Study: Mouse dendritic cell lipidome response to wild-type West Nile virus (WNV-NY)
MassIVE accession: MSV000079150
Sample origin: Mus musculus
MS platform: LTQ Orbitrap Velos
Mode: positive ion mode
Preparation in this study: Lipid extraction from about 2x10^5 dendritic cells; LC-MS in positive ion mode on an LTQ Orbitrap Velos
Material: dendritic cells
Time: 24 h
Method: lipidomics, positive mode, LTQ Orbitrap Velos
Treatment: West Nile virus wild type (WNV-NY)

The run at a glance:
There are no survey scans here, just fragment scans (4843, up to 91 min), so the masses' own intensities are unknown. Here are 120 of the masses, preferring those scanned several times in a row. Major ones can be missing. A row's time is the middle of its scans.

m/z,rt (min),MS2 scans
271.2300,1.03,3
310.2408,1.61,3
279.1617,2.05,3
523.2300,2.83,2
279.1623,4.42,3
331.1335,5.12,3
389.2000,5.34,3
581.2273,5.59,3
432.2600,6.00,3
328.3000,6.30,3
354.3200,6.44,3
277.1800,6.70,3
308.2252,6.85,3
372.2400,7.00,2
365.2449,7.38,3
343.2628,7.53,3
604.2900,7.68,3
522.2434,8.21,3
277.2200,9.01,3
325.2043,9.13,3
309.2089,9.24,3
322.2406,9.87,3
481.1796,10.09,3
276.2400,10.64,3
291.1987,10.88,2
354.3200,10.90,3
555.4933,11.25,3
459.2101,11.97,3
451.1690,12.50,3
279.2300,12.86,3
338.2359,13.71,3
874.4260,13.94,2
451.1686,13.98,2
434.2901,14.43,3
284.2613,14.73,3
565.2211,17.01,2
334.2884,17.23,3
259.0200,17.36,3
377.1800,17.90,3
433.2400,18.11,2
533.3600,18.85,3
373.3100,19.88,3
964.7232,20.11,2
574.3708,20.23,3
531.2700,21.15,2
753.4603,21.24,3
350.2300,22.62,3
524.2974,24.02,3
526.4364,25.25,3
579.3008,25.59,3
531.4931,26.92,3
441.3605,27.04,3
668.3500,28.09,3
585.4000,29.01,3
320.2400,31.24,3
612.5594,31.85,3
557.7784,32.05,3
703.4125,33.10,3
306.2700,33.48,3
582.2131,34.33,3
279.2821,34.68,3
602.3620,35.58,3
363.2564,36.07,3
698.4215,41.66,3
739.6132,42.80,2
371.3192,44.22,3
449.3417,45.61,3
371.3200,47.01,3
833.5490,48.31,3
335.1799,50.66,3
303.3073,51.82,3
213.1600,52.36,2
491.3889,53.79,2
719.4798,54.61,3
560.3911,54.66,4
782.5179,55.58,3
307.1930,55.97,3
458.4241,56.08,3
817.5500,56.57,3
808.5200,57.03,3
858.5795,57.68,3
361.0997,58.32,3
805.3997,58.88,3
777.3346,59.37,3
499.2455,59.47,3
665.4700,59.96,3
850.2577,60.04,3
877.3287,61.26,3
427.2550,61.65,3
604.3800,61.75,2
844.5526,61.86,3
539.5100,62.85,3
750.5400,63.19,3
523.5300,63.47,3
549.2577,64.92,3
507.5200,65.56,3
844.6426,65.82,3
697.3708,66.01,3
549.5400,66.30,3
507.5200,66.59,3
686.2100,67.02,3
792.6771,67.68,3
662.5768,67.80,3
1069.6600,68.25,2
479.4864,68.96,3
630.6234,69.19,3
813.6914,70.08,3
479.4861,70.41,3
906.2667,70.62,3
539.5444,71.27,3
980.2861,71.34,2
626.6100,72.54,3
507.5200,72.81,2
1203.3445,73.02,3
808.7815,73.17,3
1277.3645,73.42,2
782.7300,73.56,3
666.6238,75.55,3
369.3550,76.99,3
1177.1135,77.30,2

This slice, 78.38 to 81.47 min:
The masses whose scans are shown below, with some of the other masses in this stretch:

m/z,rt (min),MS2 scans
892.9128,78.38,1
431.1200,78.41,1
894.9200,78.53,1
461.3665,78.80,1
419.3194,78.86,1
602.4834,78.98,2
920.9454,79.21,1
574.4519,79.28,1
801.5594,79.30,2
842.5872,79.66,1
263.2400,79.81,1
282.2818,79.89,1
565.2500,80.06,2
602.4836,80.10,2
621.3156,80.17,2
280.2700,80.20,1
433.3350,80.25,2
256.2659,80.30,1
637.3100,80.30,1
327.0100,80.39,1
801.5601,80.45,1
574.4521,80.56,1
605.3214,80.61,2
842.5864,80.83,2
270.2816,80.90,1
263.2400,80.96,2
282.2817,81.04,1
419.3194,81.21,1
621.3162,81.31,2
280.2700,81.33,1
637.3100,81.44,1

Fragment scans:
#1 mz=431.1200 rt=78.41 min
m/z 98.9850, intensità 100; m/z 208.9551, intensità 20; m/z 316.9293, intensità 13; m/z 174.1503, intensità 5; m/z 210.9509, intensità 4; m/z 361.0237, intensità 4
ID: Tentative formulas, best first: C16H24NaO12+, score 0.49.

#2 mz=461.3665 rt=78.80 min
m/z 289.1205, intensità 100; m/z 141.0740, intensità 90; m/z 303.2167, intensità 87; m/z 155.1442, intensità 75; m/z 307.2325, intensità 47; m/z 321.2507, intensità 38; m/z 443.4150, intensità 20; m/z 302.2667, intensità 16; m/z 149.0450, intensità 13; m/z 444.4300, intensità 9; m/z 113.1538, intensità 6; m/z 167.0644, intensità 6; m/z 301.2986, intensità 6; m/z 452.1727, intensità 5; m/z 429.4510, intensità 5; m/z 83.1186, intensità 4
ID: Tentative composition C29H49O4+. Some main peaks are unassigned, so the spectrum may be mixed.

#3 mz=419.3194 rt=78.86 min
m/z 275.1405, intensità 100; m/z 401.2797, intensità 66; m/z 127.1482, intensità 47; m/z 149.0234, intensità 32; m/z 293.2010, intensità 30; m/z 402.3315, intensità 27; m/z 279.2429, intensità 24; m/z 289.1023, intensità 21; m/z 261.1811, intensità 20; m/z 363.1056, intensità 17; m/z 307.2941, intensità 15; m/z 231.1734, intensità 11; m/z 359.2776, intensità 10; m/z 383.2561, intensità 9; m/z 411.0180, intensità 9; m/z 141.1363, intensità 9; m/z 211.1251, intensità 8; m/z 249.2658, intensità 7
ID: Tentative composition C26H43O4+. Some main peaks are unassigned, so the spectrum may be mixed.

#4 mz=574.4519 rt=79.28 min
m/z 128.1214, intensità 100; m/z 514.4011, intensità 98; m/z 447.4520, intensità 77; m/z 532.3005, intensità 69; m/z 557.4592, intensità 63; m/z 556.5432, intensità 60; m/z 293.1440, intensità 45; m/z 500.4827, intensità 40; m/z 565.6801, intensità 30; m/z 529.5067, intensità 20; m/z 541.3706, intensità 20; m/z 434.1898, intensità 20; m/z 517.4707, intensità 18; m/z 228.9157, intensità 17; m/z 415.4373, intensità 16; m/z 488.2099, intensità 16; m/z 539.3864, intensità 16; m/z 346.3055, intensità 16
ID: Tentative composition C35H60NO5+.

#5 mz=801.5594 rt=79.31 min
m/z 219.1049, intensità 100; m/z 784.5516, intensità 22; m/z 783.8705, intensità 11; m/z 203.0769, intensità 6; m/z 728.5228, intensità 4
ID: Tentative composition C48H73N4O6+. A better scan would help confirm this.

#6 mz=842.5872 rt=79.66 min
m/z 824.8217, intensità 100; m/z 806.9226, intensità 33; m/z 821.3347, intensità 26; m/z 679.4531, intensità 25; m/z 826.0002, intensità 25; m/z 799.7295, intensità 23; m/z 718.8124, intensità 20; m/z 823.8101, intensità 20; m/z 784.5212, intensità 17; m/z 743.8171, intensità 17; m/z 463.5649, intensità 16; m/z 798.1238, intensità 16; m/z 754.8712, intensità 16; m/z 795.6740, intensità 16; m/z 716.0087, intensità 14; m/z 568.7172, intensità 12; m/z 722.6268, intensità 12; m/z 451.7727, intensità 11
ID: Tentative composition C50H76N5O6+. Another ion of the same compound would help confirm this. Some main peaks are unassigned, so the spectrum may be mixed.

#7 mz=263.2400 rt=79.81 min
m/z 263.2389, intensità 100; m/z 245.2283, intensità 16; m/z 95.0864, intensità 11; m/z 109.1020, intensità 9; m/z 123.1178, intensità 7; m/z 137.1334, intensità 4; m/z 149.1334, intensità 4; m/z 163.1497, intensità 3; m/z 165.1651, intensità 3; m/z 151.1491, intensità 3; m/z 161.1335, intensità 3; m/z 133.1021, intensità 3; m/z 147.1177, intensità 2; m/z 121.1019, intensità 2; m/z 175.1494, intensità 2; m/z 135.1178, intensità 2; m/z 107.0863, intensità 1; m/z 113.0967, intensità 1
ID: Probably FA 18:2, C18H32O2, as [M+H-H2O]+.
Annotated peaks:
  m/z 95.0864 C7H11+
  m/z 107.0863 C8H11+
  m/z 109.1020 C8H13+
  m/z 113.0967 C7H13O+
  m/z 121.1019 C9H13+
  m/z 123.1178 C9H15+
  m/z 133.1021 C10H13+
  m/z 135.1178 C10H15+
  m/z 137.1334 C10H17+
  m/z 147.1177 C11H15+
  m/z 149.1334 C11H17+
  m/z 151.1491 C11H19+
  m/z 161.1335 C12H17+
  m/z 163.1497 C12H19+
  m/z 165.1651 C12H21+
  m/z 175.1494 C13H19+
  m/z 245.2283 C18H29+
  m/z 263.2389 C18H31O+ (precursor)

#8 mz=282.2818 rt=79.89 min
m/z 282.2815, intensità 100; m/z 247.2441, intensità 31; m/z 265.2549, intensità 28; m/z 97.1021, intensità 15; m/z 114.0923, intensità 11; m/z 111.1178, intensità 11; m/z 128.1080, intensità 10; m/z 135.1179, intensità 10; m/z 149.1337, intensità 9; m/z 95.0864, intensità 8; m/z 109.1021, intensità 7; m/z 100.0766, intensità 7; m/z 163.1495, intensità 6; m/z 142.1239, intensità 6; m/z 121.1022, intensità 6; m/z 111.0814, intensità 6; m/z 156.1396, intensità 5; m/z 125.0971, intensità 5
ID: Tentatively the lipid FA 18:1 amide (C18H35NO, [M+H]+).
Annotated peaks:
  m/z 95.0864 C7H11+
  m/z 97.1021 C7H13+
  m/z 100.0766 C5H10NO+
  m/z 109.1021 C8H13+
  m/z 111.0814 C7H11O+
  m/z 111.1178 C8H15+
  m/z 114.0923 C6H12NO+
  m/z 121.1022 C9H13+
  m/z 125.0971 C8H13O+
  m/z 128.1080 C7H14NO+
  m/z 135.1179 C10H15+
  m/z 142.1239 C8H16NO+
  m/z 149.1337 C11H17+
  m/z 156.1396 C9H18NO+
  m/z 247.2441 C18H31+
  m/z 265.2549 C18H33O+
  m/z 282.2815 C18H36NO+ (precursor)

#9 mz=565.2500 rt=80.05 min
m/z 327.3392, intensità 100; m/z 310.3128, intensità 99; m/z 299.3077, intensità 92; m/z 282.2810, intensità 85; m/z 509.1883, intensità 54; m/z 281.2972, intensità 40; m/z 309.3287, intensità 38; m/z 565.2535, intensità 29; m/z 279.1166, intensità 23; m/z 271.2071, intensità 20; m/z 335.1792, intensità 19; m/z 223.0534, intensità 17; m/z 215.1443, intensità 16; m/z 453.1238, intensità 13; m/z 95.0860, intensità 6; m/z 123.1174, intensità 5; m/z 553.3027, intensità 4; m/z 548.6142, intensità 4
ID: Losses from the precursor: C4H8 to 509.1883. Low-mass fragments fit 95.0860 C7H11+.

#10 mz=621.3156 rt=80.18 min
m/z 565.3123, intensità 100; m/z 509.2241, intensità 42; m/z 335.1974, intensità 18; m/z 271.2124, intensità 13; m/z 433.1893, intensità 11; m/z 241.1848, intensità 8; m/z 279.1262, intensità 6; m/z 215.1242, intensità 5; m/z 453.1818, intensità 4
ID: Composition C33H51O7P2+; not identified further. A better scan would help confirm this. Some main peaks are unassigned, so the spectrum may be mixed.

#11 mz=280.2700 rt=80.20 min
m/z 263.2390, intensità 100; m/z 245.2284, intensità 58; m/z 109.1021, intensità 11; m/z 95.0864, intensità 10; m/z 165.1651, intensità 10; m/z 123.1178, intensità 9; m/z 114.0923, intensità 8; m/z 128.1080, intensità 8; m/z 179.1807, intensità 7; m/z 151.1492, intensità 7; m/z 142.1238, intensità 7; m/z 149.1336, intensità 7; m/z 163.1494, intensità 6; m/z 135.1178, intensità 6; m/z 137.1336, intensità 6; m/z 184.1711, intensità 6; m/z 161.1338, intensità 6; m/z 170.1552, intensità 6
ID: No confident match or formula.

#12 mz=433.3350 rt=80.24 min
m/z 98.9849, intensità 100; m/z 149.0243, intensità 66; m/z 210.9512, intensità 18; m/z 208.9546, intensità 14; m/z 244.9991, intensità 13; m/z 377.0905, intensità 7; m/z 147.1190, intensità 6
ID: Tentative composition C27H45O4+. Some main peaks are unassigned, so the spectrum may be mixed.

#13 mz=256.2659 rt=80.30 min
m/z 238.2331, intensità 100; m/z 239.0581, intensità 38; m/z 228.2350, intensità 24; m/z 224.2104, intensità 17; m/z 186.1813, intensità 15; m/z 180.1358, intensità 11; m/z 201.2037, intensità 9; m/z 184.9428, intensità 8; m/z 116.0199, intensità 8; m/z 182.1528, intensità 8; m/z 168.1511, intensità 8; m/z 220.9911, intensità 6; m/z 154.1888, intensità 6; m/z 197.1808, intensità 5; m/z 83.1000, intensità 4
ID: Losses from the precursor: C2H4 to 228.2350.

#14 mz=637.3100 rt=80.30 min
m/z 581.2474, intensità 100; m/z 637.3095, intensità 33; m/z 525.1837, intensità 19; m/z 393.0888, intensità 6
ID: Losses from the precursor: C4H8 to 581.2474. Tentative formulas, best first: C33H49O10S+, score 0.20.

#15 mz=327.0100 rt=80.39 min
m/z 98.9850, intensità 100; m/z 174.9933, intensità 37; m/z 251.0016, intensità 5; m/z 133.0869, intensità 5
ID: Tentative composition C9H19Cl3O4P+. Likely class: Organic phosphoric acids and derivatives.

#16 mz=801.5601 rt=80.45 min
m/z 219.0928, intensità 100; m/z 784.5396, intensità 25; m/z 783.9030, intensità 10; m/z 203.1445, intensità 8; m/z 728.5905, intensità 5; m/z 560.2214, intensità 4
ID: Tentatively Irganox 3114, CC(C)(C)c1cc(Cn2c(=O)n(Cc3cc(C(C)(C)C)c(O)c(C(C)(C)C)c3)c(=O)n(Cc3cc(C(C)(C)C)c(O)c(C(C)(C)C)c3)c2=O)cc(C(C)(C)C)c1O (C48H69N3O6, [M+NH4]+). A better scan would help confirm this.
Candidates for C48H69N3O6 [M+NH4]+, with the chance of each:
  Irganox 3114, CC(C)(C)c1cc(Cn2c(=O)n(Cc3cc(C(C)(C)C)c(O)c(C(C)(C)C)c3)c(=O)n(Cc3cc(C(C)(C)C)c(O)c(C(C)(C)C)c3)c2=O)cc(C(C)(C)C)c1O, p=0.62
  other, p=0.38
Annotated peaks:
  m/z 203.1445 C14H19O+
  m/z 219.0928 C15H11N2+

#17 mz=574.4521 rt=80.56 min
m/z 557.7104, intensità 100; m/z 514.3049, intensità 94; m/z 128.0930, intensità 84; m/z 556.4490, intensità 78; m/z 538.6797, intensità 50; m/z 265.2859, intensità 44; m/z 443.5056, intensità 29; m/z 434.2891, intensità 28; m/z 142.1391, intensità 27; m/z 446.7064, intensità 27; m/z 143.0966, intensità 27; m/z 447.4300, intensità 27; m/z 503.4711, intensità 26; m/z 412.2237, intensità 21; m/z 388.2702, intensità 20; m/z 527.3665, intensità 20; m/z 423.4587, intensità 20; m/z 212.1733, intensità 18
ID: Tentative composition C35H60NO5+.

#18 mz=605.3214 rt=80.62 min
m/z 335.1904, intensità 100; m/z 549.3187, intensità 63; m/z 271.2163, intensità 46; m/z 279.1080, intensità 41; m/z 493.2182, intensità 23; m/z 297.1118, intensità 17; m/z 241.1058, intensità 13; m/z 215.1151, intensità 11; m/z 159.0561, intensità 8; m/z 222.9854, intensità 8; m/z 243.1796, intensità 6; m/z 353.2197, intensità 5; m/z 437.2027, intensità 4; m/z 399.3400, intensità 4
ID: Composition C33H51O6P2+; not identified further. A better scan would help confirm this.

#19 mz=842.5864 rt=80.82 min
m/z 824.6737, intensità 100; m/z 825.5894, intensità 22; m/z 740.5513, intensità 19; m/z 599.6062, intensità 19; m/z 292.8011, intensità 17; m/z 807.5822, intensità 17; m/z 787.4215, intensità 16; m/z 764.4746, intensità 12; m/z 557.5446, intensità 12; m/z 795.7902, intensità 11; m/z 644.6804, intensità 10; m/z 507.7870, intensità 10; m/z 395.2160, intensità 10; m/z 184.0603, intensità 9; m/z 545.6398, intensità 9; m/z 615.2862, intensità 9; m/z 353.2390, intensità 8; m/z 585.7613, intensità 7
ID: Tentative composition C50H76N5O6+. Another ion of the same compound would help confirm this. Some main peaks are unassigned, so the spectrum may be mixed.

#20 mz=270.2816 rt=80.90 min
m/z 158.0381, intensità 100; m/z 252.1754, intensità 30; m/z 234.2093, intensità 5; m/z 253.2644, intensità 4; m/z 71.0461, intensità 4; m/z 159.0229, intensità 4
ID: Tentative composition C17H36NO+. A better scan would help confirm this. Some main peaks are unassigned, so the spectrum may be mixed.

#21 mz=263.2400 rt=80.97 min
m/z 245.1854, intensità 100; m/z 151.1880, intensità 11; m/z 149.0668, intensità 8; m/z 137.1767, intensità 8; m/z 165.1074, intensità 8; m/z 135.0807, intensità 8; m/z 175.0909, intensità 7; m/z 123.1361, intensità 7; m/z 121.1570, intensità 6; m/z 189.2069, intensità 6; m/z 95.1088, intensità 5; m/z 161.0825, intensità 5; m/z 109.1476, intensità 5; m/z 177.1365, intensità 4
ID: Composition C18H31O+; not identified further. A better scan would help confirm this. Some main peaks are unassigned, so the spectrum may be mixed.

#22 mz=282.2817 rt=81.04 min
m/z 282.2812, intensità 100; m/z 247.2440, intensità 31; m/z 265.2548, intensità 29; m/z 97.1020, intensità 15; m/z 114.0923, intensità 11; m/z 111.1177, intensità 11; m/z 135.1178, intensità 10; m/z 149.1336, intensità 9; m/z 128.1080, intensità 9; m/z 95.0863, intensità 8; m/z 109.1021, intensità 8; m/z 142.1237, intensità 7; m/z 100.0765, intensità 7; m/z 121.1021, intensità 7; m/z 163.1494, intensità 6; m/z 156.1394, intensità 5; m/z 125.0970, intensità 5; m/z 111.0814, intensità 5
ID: Tentatively the lipid FA 18:1 amide (C18H35NO, [M+H]+).
Annotated peaks:
  m/z 95.0863 C7H11+
  m/z 97.1020 C7H13+
  m/z 100.0765 C5H10NO+
  m/z 109.1021 C8H13+
  m/z 111.0814 C7H11O+
  m/z 111.1177 C8H15+
  m/z 114.0923 C6H12NO+
  m/z 121.1021 C9H13+
  m/z 125.0970 C8H13O+
  m/z 128.1080 C7H14NO+
  m/z 135.1178 C10H15+
  m/z 142.1237 C8H16NO+
  m/z 149.1336 C11H17+
  m/z 156.1394 C9H18NO+
  m/z 247.2440 C18H31+
  m/z 265.2548 C18H33O+
  m/z 282.2812 C18H36NO+ (precursor)

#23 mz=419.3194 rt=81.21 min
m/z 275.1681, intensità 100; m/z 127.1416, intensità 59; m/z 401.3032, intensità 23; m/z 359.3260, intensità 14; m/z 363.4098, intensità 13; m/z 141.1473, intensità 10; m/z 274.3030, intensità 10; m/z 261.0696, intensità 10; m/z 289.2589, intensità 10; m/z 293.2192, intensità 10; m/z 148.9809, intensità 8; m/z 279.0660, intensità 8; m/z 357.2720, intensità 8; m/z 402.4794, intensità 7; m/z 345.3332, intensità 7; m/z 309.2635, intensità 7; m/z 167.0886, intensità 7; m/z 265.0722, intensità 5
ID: Tentative composition C26H43O4+. Some main peaks are unassigned, so the spectrum may be mixed.

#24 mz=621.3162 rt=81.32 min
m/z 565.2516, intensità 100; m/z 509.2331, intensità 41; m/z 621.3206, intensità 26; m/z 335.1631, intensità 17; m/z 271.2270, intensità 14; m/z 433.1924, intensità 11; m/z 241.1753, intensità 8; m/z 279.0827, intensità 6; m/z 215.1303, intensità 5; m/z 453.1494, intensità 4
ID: C33H51O7P2+; most likely C33H50O7P2 as [M+H]+. No structure assigned. Likely class: Benzene and substituted derivatives. A better scan would help confirm this.
Candidates for C33H50O7P2 [M+H]+, with the chance of each:
  CC(C)(C)c1ccc(OP2OCC3(CO2)COP(=O)(Oc2ccc(C(C)(C)C)cc2C(C)(C)C)OC3)c(C(C)(C)C)c1, p=0.29
  CC(C)(C)c1ccc(OP2(=O)OCC3(CO2)COP(=O)(c2ccc(C(C)(C)C)cc2C(C)(C)C)OC3)c(C(C)(C)C)c1 (in silico), p=0.03
  other, p=0.68
Annotated peaks:
  m/z 215.1303 C11H19O4+
  m/z 279.0827 C21H11O+
  m/z 433.1924 C20H35O6P2+
  m/z 565.2516 C29H43O7P2+
  m/z 621.3206 C33H51O7P2+ (precursor)

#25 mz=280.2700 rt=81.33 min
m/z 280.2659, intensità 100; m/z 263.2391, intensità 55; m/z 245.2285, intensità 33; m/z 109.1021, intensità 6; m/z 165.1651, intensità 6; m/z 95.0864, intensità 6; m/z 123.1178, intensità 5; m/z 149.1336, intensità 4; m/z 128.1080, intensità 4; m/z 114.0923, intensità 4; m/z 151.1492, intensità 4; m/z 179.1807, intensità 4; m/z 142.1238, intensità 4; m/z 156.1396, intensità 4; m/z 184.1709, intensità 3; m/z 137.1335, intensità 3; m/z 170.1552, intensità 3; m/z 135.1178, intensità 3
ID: Not annotated.

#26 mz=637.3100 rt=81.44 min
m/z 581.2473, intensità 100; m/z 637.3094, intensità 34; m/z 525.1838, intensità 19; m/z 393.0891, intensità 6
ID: Losses from the precursor: C4H8 to 581.2473. Tentative formulas, best first: C33H49O10S+, score 0.61. If right, neutral C33H48O10S, [M+H]+. If C33H49O10S+: fragment formulas: 581.2473 C29H41O10S+, 525.1838 C25H33O10S+, 393.0891 C15H21O10S+.

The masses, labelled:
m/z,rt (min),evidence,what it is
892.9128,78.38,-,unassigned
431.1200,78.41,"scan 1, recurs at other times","unassigned (perhaps background, or a peak's tail)"
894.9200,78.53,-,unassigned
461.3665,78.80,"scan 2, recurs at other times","tentatively C29H49O4+ (the spectrum may be mixed) (perhaps background, or a peak's tail)"
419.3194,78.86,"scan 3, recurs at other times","tentatively C26H43O4+ (the spectrum may be mixed) (perhaps background, or a peak's tail)"
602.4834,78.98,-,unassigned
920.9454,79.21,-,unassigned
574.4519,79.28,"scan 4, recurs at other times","tentatively C35H60NO5+ (perhaps background, or a peak's tail)"
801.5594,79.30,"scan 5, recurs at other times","tentatively C48H73N4O6+ (perhaps background, or a peak's tail)"
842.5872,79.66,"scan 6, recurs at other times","tentatively C50H76N5O6+ (the spectrum may be mixed) (perhaps background, or a peak's tail)"
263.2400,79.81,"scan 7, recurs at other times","likely FA 18:2, C18H32O2 [M+H-H2O]+ (perhaps background, or a peak's tail)"
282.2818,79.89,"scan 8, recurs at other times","tentatively FA 18:1 amide, C18H35NO [M+H]+, usually a lab contaminant (perhaps background, or a peak's tail)"
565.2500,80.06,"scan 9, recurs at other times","unassigned (perhaps background, or a peak's tail)"
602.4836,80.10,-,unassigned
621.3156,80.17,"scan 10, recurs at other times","probably C33H51O7P2+ (the spectrum may be mixed) (perhaps background, or a peak's tail)"
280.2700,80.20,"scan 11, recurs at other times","unassigned (perhaps background, or a peak's tail)"
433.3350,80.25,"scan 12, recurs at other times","tentatively C27H45O4+ (the spectrum may be mixed) (perhaps background, or a peak's tail)"
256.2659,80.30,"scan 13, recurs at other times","unassigned (perhaps background, or a peak's tail)"
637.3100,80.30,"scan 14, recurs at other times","unassigned (perhaps background, or a peak's tail)"
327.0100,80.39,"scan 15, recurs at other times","tentatively C9H19Cl3O4P+ (perhaps background, or a peak's tail)"
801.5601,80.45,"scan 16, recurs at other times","tentatively Irganox 3114, C48H69N3O6 [M+NH4]+, usually a lab contaminant (perhaps background, or a peak's tail)"
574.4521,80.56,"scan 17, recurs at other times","tentatively C35H60NO5+ (perhaps background, or a peak's tail)"
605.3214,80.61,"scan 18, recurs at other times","probably C33H51O6P2+ (perhaps background, or a peak's tail)"
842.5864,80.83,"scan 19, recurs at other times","tentatively C50H76N5O6+ (the spectrum may be mixed) (perhaps background, or a peak's tail)"
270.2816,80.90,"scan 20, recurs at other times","tentatively C17H36NO+ (the spectrum may be mixed) (perhaps background, or a peak's tail)"
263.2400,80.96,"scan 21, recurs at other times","probably C18H31O+ (the spectrum may be mixed) (perhaps background, or a peak's tail)"
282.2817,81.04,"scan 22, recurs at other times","tentatively FA 18:1 amide, C18H35NO [M+H]+, usually a lab contaminant (perhaps background, or a peak's tail)"
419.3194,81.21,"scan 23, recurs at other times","tentatively C26H43O4+ (the spectrum may be mixed) (perhaps background, or a peak's tail)"
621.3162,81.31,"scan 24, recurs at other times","probably C33H50O7P2 [M+H]+ (perhaps background, or a peak's tail)"
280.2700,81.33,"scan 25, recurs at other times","unassigned (perhaps background, or a peak's tail)"
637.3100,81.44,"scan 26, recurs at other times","unassigned (perhaps background, or a peak's tail)"